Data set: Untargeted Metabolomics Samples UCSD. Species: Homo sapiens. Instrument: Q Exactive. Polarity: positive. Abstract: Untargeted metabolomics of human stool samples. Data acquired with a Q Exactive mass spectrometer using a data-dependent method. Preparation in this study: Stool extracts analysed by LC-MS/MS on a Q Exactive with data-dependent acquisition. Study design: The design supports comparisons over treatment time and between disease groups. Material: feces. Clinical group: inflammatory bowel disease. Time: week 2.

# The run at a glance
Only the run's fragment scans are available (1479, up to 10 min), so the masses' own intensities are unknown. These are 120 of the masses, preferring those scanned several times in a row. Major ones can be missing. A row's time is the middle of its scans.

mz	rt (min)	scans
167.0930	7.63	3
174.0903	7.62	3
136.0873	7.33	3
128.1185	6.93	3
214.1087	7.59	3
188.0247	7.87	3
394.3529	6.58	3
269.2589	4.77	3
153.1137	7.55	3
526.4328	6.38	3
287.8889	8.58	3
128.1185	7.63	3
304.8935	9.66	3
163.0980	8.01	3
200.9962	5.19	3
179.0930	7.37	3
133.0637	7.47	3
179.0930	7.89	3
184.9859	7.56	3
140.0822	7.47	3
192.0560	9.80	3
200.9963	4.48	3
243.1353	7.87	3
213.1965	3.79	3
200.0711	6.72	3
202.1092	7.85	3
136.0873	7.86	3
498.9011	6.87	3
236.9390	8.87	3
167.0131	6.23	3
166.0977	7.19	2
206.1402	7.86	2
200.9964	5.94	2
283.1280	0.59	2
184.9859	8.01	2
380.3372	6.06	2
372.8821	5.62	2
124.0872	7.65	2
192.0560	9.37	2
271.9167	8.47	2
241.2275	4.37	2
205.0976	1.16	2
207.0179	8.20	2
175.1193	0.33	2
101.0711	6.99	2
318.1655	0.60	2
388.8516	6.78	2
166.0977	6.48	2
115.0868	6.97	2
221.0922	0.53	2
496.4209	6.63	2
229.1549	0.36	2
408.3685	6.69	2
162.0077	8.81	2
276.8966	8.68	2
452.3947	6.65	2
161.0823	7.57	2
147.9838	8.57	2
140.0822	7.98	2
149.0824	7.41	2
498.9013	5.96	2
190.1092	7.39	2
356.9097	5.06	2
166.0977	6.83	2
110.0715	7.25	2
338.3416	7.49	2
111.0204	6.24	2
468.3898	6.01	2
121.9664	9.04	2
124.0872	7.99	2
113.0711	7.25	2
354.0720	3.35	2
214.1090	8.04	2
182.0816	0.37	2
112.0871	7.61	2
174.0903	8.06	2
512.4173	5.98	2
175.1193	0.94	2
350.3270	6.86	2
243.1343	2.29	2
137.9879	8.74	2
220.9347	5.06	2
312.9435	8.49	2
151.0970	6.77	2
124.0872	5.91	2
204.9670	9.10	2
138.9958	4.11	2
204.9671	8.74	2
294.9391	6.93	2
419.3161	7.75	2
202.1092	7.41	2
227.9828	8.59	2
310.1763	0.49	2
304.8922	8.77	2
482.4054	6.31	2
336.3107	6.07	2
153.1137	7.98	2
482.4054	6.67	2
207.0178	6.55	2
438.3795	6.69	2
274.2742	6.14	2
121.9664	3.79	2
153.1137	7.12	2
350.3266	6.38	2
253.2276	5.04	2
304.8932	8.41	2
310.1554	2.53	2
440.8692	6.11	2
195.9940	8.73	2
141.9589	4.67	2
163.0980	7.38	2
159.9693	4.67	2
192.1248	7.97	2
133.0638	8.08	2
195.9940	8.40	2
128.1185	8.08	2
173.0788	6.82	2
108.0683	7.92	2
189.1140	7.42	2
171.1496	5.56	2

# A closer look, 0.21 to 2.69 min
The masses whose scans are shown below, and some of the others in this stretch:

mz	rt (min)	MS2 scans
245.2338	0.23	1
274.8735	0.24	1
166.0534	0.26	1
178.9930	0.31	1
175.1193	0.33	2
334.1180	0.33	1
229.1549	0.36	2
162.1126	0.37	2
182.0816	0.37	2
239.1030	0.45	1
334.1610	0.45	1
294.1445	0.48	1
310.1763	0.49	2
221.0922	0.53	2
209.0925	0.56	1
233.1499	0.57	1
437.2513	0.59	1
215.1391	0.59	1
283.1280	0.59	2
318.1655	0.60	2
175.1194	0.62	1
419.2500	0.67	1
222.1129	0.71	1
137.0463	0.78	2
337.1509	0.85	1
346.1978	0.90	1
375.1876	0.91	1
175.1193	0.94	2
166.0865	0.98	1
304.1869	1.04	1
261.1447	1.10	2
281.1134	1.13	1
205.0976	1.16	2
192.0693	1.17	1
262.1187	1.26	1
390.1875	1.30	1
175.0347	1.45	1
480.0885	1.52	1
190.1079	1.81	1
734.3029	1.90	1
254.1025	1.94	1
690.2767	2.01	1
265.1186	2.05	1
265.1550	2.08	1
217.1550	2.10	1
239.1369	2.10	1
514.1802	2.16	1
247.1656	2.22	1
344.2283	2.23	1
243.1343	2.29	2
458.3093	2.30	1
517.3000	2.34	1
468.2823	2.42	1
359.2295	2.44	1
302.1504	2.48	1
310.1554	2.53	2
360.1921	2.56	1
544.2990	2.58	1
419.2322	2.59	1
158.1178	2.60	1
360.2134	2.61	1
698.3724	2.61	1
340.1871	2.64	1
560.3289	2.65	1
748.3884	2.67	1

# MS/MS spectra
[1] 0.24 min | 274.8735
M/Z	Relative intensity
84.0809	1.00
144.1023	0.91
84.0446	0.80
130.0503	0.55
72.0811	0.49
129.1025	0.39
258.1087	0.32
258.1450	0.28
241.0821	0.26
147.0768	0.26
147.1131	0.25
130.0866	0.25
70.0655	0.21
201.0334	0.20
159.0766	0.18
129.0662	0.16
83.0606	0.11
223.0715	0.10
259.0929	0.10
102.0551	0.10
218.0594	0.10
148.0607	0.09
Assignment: By mass alone: 72.0811 C4H10N+, 70.0655 C4H8N+. Often a marker: 70.0655 (proline immonium); isomers are possible.

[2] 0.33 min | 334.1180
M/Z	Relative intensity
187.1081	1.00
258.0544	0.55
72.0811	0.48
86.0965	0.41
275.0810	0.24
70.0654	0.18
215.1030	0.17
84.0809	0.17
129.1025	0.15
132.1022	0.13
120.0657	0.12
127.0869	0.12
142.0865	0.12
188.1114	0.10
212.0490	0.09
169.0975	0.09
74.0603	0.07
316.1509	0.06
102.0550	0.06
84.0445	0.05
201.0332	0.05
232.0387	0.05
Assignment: Ranked ion formulas (unconfirmed): C11H20N5O5S+, score 0.14. By mass alone: 169.0975 C8H13N2O2+, 142.0865 C7H12NO2+, 132.1022 C6H14NO2+, 129.1025 C6H13N2O+, 127.0869 C6H11N2O+, 120.0657 C4H10NO3+, 102.0550 C4H8NO2+, 86.0965 C5H12N+, 84.0809 C5H10N+, 84.0445 C4H6NO+, 74.0603 C3H8NO+, 72.0811 C4H10N+, 70.0654 C4H8N+. Often a marker: 86.0965 (leucine or isoleucine immonium), 84.0809 (lysine or pipecolate immonium), 70.0654 (proline immonium); isomers are possible.

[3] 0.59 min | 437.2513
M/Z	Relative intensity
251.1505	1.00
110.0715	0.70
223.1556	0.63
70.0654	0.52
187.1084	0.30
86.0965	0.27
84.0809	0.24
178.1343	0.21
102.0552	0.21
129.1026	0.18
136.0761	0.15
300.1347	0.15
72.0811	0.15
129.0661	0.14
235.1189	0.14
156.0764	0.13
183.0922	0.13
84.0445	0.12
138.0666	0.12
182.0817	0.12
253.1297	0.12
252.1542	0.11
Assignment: C20H33N6O5+; most likely C20H32N6O5 as [M+H]+. No structure assigned. Class: Polypeptides.
Chance of each structure for C20H32N6O5 [M+H]+:
CCC(C)C(NC(=O)C(N)Cc1cnc[nH]1)C(=O)N1CCCC1C(=O)NC(C)C(=O)O (in silico) (0.09)
CC(C)CC(NC(=O)C(N)Cc1cnc[nH]1)C(=O)N1CCCC1C(=O)NC(C)C(=O)O (in silico) (0.04)
not listed (0.87)
Peak formulas, by exact mass:
70.0654 C4H8N+
72.0811 C4H10N+
84.0445 C4H6NO+
84.0809 C5H10N+
86.0965 C5H12N+
102.0552 C4H8NO2+
110.0715 C5H8N3+
129.0661 C5H9N2O2+
129.1026 C6H13N2O+
136.0761 C8H10NO+
138.0666 C6H8N3O+
156.0764 C6H10N3O2+
178.1343 C10H16N3+
182.0817 C9H12NO3+
183.0922 C12H11N2+
187.1084 C8H15N2O3+
223.1556 C11H19N4O+
235.1189 C11H15N4O2+
251.1505 C12H19N4O2+
253.1297 C11H17N4O3+

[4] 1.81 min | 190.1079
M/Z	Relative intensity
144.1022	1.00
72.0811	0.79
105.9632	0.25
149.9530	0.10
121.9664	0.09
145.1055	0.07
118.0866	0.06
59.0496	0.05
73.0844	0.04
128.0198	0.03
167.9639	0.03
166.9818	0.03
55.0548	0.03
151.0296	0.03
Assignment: Composition C8H16NO4+; not identified further. Class: Carboxylic acids and derivatives.
Peak formulas, by exact mass:
59.0496 C3H7O+
72.0811 C4H10N+
118.0866 C5H12NO2+ loss of C3H4O2
144.1022 C7H14NO2+ loss of CH2O2

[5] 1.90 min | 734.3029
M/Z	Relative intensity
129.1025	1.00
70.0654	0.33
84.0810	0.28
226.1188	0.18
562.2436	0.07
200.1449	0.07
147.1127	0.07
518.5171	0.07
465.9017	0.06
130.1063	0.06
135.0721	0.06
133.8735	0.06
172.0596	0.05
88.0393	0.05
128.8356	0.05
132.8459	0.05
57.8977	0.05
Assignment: C29H48N7O13S+; most likely C29H47N7O13S as [M+H]+. No structure assigned. Class: Polypeptides.
Chance of each structure for C29H47N7O13S [M+H]+:
CSCCC(NC(=O)C(CC(=O)O)NC(=O)C1CCCN1C(=O)C(CCC(=O)O)NC(=O)C(CCCCN)NC(=O)C(N)CC(=O)O)C(=O)O (in silico) (0.10)
CSCCC(NC(=O)C(CC(=O)O)NC(=O)C1CCCN1C(=O)C(CCC(=O)O)NC(=O)C(CC(=O)O)NC(=O)C(N)CCCCN)C(=O)O (in silico) (0.04)
not listed (0.86)
Peak formulas, by exact mass:
70.0654 C4H8N+
84.0810 C5H10N+
88.0393 C3H6NO2+
129.1025 C6H13N2O+
147.1127 C6H15N2O2+
226.1188 C10H16N3O3+
562.2436 C24H40N3O10S+

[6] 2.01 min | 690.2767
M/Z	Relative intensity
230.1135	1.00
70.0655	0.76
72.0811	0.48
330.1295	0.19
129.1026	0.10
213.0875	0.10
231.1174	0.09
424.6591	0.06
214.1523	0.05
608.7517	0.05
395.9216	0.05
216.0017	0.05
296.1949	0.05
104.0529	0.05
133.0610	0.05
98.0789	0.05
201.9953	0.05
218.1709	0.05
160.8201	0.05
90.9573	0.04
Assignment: C27H44N7O12S+; most likely C27H43N7O12S as [M+H]+. No structure assigned.
Peak formulas, by exact mass:
70.0655 C4H8N+
72.0811 C4H10N+
104.0529 C4H10NS+
129.1026 C6H13N2O+
133.0610 C4H9N2O3+
213.0875 C9H13N2O4+
230.1135 C9H16N3O4+
330.1295 C13H20N3O7+

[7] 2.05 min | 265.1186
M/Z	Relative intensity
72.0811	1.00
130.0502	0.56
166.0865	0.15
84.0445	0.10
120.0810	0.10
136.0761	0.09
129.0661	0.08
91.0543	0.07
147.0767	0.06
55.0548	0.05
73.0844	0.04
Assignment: Phenylacetylglutamine, NC(=O)CCC(NC(=O)Cc1ccccc1)C(=O)O; C13H16N2O4, [M+H]+. No standard was run. Class: Carboxylic acids and derivatives.
Chance of each structure for C13H16N2O4 [M+H]+:
Phenylacetylglutamine, NC(=O)CCC(NC(=O)Cc1ccccc1)C(=O)O (0.96)
not listed (0.04)
Peak formulas, by exact mass:
55.0548 C4H7+
72.0811 C4H10N+
84.0445 C4H6NO+
91.0543 C7H7+ benzyl/tropylium
120.0810 C8H10N+
129.0661 C5H9N2O2+
130.0502 C5H8NO3+
136.0761 C8H10NO+
147.0767 C5H11N2O3+
166.0865 C9H12NO2+ loss of C4H5NO2

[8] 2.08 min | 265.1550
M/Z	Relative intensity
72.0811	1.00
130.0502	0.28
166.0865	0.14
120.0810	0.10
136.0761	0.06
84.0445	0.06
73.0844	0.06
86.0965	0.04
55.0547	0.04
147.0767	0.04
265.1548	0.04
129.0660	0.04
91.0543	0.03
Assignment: Formula C14H20N2O3, ion [M+H]+. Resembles Valylphenylalanine (CC(C)C(N)C(=O)NC(Cc1ccccc1)C(=O)O) but not peak for peak; possibly an isomer. (Carboxylic acids and derivatives).
Peak formulas, by exact mass:
55.0547 C4H7+
72.0811 C4H10N+
86.0965 C5H12N+
120.0810 C8H10N+
166.0865 C9H12NO2+ loss of C5H9NO
265.1548 precursor

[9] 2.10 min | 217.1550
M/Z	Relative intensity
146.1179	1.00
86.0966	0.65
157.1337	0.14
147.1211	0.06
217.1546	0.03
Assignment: C10H21N2O3+; most likely C10H20N2O3 as [M+H]+. No structure assigned. Class: Carboxylic acids and derivatives.
Peak formulas, by exact mass:
86.0966 C5H12N+
146.1179 C7H16NO2+ loss of C3H5NO
157.1337 C8H17N2O+ loss of C2H4O2
217.1546 precursor

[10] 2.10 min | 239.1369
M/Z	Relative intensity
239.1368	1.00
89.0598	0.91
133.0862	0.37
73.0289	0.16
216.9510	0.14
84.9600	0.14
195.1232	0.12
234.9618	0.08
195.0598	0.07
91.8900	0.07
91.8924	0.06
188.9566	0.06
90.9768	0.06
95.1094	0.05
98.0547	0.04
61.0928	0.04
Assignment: Appears at about the same time as scan 9, and together they fit one molecule, C10H20N2O3, as [M+H]+ there and [M+Na]+ here. That would make the ion C10H20N2NaO3+.
Peak formulas, by exact mass:
73.0289 C3H5O2+
89.0598 C4H9O2+
133.0862 C6H13O3+
239.1368 precursor

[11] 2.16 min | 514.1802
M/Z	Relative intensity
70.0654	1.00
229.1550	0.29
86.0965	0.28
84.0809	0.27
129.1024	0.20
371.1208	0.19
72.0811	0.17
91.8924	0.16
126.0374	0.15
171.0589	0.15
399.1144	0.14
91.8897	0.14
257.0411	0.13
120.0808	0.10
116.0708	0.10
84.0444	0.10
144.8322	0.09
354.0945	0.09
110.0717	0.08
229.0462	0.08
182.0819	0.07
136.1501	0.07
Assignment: Ranked ion formulas (unconfirmed): C29H28N3O4S+, score 0.34. By mass alone: 129.1024 C6H13N2O+, 120.0808 C8H10N+, 116.0708 C5H10NO2+, 110.0717 C5H8N3+, 86.0965 C5H12N+, 84.0809 C5H10N+, 84.0444 C4H6NO+, 72.0811 C4H10N+, 70.0654 C4H8N+. Often a marker: 86.0965 (leucine or isoleucine immonium), 84.0809 (lysine or pipecolate immonium), 70.0654 (proline immonium); isomers are possible.

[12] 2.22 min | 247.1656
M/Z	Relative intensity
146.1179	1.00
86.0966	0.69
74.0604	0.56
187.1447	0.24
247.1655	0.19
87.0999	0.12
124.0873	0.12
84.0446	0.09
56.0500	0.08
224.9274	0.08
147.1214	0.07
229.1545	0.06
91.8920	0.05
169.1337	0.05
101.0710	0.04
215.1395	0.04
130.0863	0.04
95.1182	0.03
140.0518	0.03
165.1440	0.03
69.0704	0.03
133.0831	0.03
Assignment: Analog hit: Thr-Ile | CCC(C)C(NC(=O)C(N)C(C)O)C(=O)O | [M+H]+ | delta +14.0157 | +CH2. Ion C11H23N2O4+, neutral C11H22N2O4. The scaffold is a hypothesis.
Peak formulas, by exact mass:
56.0500 C3H6N+
69.0704 C5H9+
74.0604 C3H8NO+
84.0446 C4H6NO+
86.0966 C5H12N+
101.0710 C4H9N2O+
130.0863 C6H12NO2+
146.1179 C7H16NO2+
169.1337 C9H17N2O+ loss of C2H6O3
187.1447 C9H19N2O2+ loss of C2H4O2
215.1395 C10H19N2O3+ loss of CH4O
229.1545 C11H21N2O3+ loss of H2O
247.1655 precursor

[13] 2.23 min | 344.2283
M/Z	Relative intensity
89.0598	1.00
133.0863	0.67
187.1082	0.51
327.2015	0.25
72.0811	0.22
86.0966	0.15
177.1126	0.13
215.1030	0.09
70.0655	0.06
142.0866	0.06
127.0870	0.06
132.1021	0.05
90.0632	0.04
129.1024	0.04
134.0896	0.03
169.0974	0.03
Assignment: Composition C14H34NO8+; not identified further. Class: Organooxygen compounds.
Peak formulas, by exact mass:
89.0598 C4H9O2+
133.0863 C6H13O3+
177.1126 C8H17O4+
327.2015 C14H31O8+ loss of NH3

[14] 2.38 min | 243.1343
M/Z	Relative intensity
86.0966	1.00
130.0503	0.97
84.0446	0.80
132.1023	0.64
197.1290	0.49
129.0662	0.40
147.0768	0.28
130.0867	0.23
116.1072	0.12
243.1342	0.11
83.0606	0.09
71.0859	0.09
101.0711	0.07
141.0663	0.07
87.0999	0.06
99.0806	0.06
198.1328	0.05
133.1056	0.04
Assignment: Composition C11H19N2O4+; not identified further. Class: Carboxylic acids and derivatives.
Peak formulas, by exact mass:
71.0859 C5H11+
83.0606 C4H7N2+
84.0446 C4H6NO+
86.0966 C5H12N+
99.0806 C6H11O+
101.0711 C4H9N2O+
116.1072 C6H14NO+
129.0662 C5H9N2O2+
130.0503 C5H8NO3+
130.0867 C6H12NO2+
132.1023 C6H14NO2+
141.0663 C6H9N2O2+
147.0768 C5H11N2O3+ loss of C6H8O
197.1290 C10H17N2O2+ loss of CH2O2
243.1342 precursor

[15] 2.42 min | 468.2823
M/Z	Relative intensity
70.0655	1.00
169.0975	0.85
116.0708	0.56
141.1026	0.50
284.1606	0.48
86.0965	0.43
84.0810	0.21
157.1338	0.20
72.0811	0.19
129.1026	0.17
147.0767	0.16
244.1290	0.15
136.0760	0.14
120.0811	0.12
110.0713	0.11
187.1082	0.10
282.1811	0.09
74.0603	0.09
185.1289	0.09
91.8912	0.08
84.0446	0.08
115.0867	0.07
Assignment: Ranked ion formulas (unconfirmed): C22H38N5O6+, score 0.35. By mass alone: 169.0975 C8H13N2O2+, 157.1338 C8H17N2O+, 147.0767 C5H11N2O3+, 141.1026 C7H13N2O+, 136.0760 C8H10NO+, 129.1026 C6H13N2O+, 120.0811 C8H10N+, 116.0708 C5H10NO2+, 115.0867 C5H11N2O+, 110.0713 C5H8N3+, 86.0965 C5H12N+, 84.0810 C5H10N+, 84.0446 C4H6NO+, 74.0603 C3H8NO+, 72.0811 C4H10N+, 70.0655 C4H8N+. Often a marker: 86.0965 (leucine or isoleucine immonium), 84.0810 (lysine or pipecolate immonium), 70.0655 (proline immonium); isomers are possible.

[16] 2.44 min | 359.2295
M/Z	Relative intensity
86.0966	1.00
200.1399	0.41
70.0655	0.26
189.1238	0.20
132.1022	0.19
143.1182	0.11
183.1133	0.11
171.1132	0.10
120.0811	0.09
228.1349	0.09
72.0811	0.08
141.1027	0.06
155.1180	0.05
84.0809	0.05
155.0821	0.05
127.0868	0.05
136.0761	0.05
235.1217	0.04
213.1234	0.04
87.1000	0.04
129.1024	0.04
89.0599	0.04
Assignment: C16H31N4O5+; most likely C16H30N4O5 as [M+H]+. No structure assigned. Class: Polypeptides.
Peak formulas, by exact mass:
70.0655 C4H8N+
72.0811 C4H10N+
84.0809 C5H10N+
86.0966 C5H12N+
89.0599 C4H9O2+
120.0811 C8H10N+
127.0868 C6H11N2O+
129.1024 C6H13N2O+
132.1022 C6H14NO2+
136.0761 C8H10NO+
141.1027 C7H13N2O+
143.1182 C7H15N2O+
155.0821 C7H11N2O2+
155.1180 C8H15N2O+
171.1132 C8H15N2O2+
183.1133 C9H15N2O2+
189.1238 C8H17N2O3+
200.1399 C9H18N3O2+
213.1234 C10H17N2O3+
228.1349 C10H18N3O3+

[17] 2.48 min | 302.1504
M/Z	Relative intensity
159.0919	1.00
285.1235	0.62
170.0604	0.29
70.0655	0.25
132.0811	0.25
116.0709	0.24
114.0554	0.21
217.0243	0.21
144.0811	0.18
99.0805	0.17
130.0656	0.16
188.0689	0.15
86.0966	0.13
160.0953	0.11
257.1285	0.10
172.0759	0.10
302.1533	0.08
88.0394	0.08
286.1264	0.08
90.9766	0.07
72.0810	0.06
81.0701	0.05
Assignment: [M+H]+ of C16H19N3O3. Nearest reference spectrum trp-pro, NC(Cc1c[nH]c2ccccc12)C(=O)N1CCCC1C(=O)O; the fit is partial, so an isomer is as likely. Class: Organic acids and derivatives > Carboxylic acids and derivatives.
Peak formulas, by exact mass:
132.0811 C9H10N+
144.0811 C10H10N+
159.0919 C10H11N2+
170.0604 C11H8NO+
257.1285 C15H17N2O2+ loss of CH3NO
285.1235 C16H17N2O3+ loss of NH3
302.1533 precursor

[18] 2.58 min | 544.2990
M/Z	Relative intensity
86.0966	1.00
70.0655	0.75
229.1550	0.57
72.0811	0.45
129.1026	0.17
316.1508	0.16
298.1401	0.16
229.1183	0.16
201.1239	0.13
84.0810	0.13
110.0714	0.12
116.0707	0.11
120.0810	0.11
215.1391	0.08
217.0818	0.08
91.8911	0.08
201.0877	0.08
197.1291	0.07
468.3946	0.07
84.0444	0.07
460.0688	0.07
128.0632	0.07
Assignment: Ion formula probably C24H42N5O9+.
Peak formulas, by exact mass:
70.0655 C4H8N+
72.0811 C4H10N+
84.0444 C4H6NO+
84.0810 C5H10N+
86.0966 C5H12N+
110.0714 C5H8N3+
116.0707 C5H10NO2+
120.0810 C8H10N+
129.1026 C6H13N2O+
197.1291 C10H17N2O2+
201.0877 C8H13N2O4+
201.1239 C9H17N2O3+
215.1391 C10H19N2O3+
217.0818 C8H13N2O5+
229.1183 C10H17N2O4+
229.1550 C11H21N2O3+
298.1401 C13H20N3O5+
316.1508 C13H22N3O6+

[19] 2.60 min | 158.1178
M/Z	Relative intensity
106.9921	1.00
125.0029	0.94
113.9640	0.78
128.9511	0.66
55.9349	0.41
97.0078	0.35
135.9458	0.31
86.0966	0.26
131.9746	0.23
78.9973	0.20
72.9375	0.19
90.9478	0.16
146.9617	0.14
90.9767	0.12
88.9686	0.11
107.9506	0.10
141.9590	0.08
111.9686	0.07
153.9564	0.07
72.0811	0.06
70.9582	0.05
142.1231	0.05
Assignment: C8H16NO2+; most likely C8H15NO2 as [M+H]+. No structure assigned. Much of the strong signal is not assigned to this ion.

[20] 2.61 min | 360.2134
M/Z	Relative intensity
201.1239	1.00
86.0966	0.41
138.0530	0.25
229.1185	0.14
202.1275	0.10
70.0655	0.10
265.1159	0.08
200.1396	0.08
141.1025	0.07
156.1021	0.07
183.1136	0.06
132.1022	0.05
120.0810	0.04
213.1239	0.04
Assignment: C16H30N3O6+; most likely C16H29N3O6 as [M+H]+. No structure assigned. Class: Polypeptides.
Chance of each structure for C16H29N3O6 [M+H]+:
Asp-Ile-Ile, CCC(C)C(NC(=O)C(NC(=O)C(N)CC(=O)O)C(C)CC)C(=O)O (0.11)
Asp-Leu-Ile, CCC(C)C(NC(=O)C(CC(C)C)NC(=O)C(N)CC(=O)O)C(=O)O (0.08)
Asp-Leu-Leu, CC(C)CC(NC(=O)C(CC(C)C)NC(=O)C(N)CC(=O)O)C(=O)O (0.07)
Asp-Ile-Leu, CCC(C)C(NC(=O)C(N)CC(=O)O)C(=O)NC(CC(C)C)C(=O)O (0.07)
not listed (0.67)
Peak formulas, by exact mass:
70.0655 C4H8N+
86.0966 C5H12N+
132.1022 C6H14NO2+
141.1025 C7H13N2O+
156.1021 C8H14NO2+
183.1136 C9H15N2O2+
200.1396 C9H18N3O2+
201.1239 C9H17N2O3+
229.1185 C10H17N2O4+

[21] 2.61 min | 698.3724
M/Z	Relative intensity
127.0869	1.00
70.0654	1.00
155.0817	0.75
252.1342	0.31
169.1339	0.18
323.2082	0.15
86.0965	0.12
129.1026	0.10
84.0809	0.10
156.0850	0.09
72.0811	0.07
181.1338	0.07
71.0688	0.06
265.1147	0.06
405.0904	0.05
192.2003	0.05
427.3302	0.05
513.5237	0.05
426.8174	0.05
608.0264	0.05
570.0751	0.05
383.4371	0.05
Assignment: C31H52N7O11+; most likely C31H51N7O11 as [M+H]+. No structure assigned. Class: Polypeptides.
Chance of each structure for C31H51N7O11 [M+H]+:
CCC(C)C(NC(=O)C(CCC(=O)O)NC(=O)C(CO)NC(=O)C(NC(=O)C1CCCN1C(=O)C1CCCN1C(=O)CN)C(C)C)C(=O)O (in silico) (0.07)
CC(C)CC(NC(=O)C(CCC(=O)O)NC(=O)C(CO)NC(=O)C(NC(=O)C1CCCN1C(=O)C1CCCN1C(=O)CN)C(C)C)C(=O)O (in silico) (0.06)
not listed (0.87)
Peak formulas, by exact mass:
70.0654 C4H8N+
72.0811 C4H10N+
84.0809 C5H10N+
86.0965 C5H12N+
127.0869 C6H11N2O+
129.1026 C6H13N2O+
155.0817 C7H11N2O2+
169.1339 C9H17N2O+
181.1338 C10H17N2O+
252.1342 C12H18N3O3+
265.1147 C8H17N4O6+
323.2082 C16H27N4O3+
405.0904 C13H17N4O11+

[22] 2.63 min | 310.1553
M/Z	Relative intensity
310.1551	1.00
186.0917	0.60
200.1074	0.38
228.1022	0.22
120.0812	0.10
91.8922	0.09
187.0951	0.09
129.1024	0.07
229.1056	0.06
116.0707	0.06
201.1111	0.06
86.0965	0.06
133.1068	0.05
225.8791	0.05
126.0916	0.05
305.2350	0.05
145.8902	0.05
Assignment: C18H20N3O2+; most likely C18H19N3O2 as [M+H]+. No structure assigned. Class: Indoles and derivatives.
Chance of each structure for C18H19N3O2 [M+H]+:
Cc1nccn1CC1CCc2c(c3cccc(O)c3n2C)C1=O (0.27)
Cc1nccn1CC1CCc2c(c3ccc(O)cc3n2C)C1=O (0.13)
Cc1nccn1CC1CCc2c(c3cc(O)ccc3n2C)C1=O (0.10)
not listed (0.50)
Peak formulas, by exact mass:
86.0965 C5H12N+
116.0707 C5H10NO2+
120.0812 C8H10N+
126.0916 C7H12NO+
129.1024 C6H13N2O+
186.0917 C12H12NO+
200.1074 C13H14NO+
228.1022 C14H14NO2+ loss of C4H6N2
310.1551 precursor

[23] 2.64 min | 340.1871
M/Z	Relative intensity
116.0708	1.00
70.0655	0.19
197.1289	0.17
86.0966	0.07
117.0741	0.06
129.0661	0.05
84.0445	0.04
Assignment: Tentatively CCC(C)C(NC(=O)C1CCC(=O)N1)C(=O)N1CCCC1C(=O)O or a related isomer (C16H25N3O5, [M+H]+).
Peak formulas, by exact mass:
70.0655 C4H8N+
86.0966 C5H12N+
116.0708 C5H10NO2+
129.0661 C5H9N2O2+
197.1289 C10H17N2O2+

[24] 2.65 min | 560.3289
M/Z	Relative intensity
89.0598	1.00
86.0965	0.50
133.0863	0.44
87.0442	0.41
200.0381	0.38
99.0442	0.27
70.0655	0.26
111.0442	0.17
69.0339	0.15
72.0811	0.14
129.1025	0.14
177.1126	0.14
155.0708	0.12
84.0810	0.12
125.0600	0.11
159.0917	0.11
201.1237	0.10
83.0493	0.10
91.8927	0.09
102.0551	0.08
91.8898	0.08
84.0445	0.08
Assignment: Composition C24H50NO13+; not identified further. This scan alone may not settle the call.
Peak formulas, by exact mass:
69.0339 C4H5O+
83.0493 C5H7O+
87.0442 C4H7O2+
89.0598 C4H9O2+
99.0442 C5H7O2+
111.0442 C6H7O2+
125.0600 C7H9O2+
133.0863 C6H13O3+
155.0708 C8H11O3+
177.1126 C8H17O4+

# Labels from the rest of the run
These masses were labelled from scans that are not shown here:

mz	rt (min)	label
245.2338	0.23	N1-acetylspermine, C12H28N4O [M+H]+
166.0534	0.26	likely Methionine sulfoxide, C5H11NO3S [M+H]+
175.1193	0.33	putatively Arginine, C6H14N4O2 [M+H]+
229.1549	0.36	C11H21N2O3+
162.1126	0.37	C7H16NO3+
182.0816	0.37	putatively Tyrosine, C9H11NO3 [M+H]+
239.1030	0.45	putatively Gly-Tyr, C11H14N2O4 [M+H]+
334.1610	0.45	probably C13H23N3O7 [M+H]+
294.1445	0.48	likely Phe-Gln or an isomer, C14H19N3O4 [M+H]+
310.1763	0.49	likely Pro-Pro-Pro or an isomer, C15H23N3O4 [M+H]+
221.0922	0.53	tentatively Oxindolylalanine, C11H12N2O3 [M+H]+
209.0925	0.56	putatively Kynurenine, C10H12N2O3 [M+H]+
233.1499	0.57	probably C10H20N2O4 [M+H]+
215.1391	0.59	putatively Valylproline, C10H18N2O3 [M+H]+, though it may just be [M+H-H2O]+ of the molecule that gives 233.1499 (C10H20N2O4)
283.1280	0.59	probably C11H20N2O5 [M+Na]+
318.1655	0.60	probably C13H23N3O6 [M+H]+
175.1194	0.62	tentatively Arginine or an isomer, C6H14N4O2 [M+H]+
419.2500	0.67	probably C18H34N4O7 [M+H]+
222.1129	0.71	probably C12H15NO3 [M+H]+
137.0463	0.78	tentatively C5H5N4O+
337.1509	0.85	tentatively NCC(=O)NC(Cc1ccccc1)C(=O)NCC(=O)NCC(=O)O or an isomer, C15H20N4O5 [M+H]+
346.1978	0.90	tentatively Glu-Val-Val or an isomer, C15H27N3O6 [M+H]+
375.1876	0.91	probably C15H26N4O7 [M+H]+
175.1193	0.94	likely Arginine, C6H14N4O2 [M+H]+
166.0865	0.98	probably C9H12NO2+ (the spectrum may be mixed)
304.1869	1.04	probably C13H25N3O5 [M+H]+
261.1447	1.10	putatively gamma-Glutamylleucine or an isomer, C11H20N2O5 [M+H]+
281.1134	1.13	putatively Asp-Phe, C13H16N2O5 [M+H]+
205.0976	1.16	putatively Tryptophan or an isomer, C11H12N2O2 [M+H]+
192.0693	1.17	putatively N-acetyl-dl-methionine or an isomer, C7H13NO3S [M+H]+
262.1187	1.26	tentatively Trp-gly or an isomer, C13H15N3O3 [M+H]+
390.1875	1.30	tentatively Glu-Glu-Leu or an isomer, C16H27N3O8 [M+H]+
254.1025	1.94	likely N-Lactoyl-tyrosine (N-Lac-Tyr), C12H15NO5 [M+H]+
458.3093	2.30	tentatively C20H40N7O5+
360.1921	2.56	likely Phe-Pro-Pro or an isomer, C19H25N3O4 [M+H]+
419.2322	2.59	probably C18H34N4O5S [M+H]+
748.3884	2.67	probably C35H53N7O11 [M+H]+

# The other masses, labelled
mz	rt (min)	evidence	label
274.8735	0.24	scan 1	not assigned
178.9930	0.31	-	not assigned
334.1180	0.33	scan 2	not assigned
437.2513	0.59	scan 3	probably C20H32N6O5 [M+H]+
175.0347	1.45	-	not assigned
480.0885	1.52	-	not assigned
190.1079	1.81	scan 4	C8H16NO4+
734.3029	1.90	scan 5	probably C29H47N7O13S [M+H]+
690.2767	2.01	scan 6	probably C27H43N7O12S [M+H]+
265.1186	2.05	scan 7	Phenylacetylglutamine, C13H16N2O4 [M+H]+
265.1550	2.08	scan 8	tentatively Valylphenylalanine or an isomer, C14H20N2O3 [M+H]+
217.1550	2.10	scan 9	probably C10H20N2O3 [M+H]+
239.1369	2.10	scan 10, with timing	probably [M+Na]+ of the molecule that gives 217.1550 (C10H20N2O3)
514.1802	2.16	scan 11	not assigned
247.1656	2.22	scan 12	probably C11H22N2O4 [M+H]+
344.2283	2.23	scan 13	C14H34NO8+
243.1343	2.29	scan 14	C11H19N2O4+
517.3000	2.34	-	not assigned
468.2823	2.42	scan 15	not assigned
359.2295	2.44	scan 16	probably C16H30N4O5 [M+H]+
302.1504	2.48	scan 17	tentatively trp-pro or an isomer, C16H19N3O3 [M+H]+
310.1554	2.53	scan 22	probably C18H19N3O2 [M+H]+
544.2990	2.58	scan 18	tentatively C24H42N5O9+
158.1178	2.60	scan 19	probably C8H15NO2 [M+H]+ (the spectrum may be mixed)
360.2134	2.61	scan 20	probably C16H29N3O6 [M+H]+
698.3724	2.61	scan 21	probably C31H51N7O11 [M+H]+
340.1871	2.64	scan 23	tentatively CCC(C)C(NC(=O)C1CCC(=O)N1)C(=O)N1CCCC1C(=O)O or an isomer, C16H25N3O5 [M+H]+
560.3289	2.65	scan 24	probably C24H50NO13+

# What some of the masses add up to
- At 2.10 min, 2 masses probably come from one molecule, C10H20N2O3: 217.1550 [M+H]+ and 239.1369 [M+Na]+.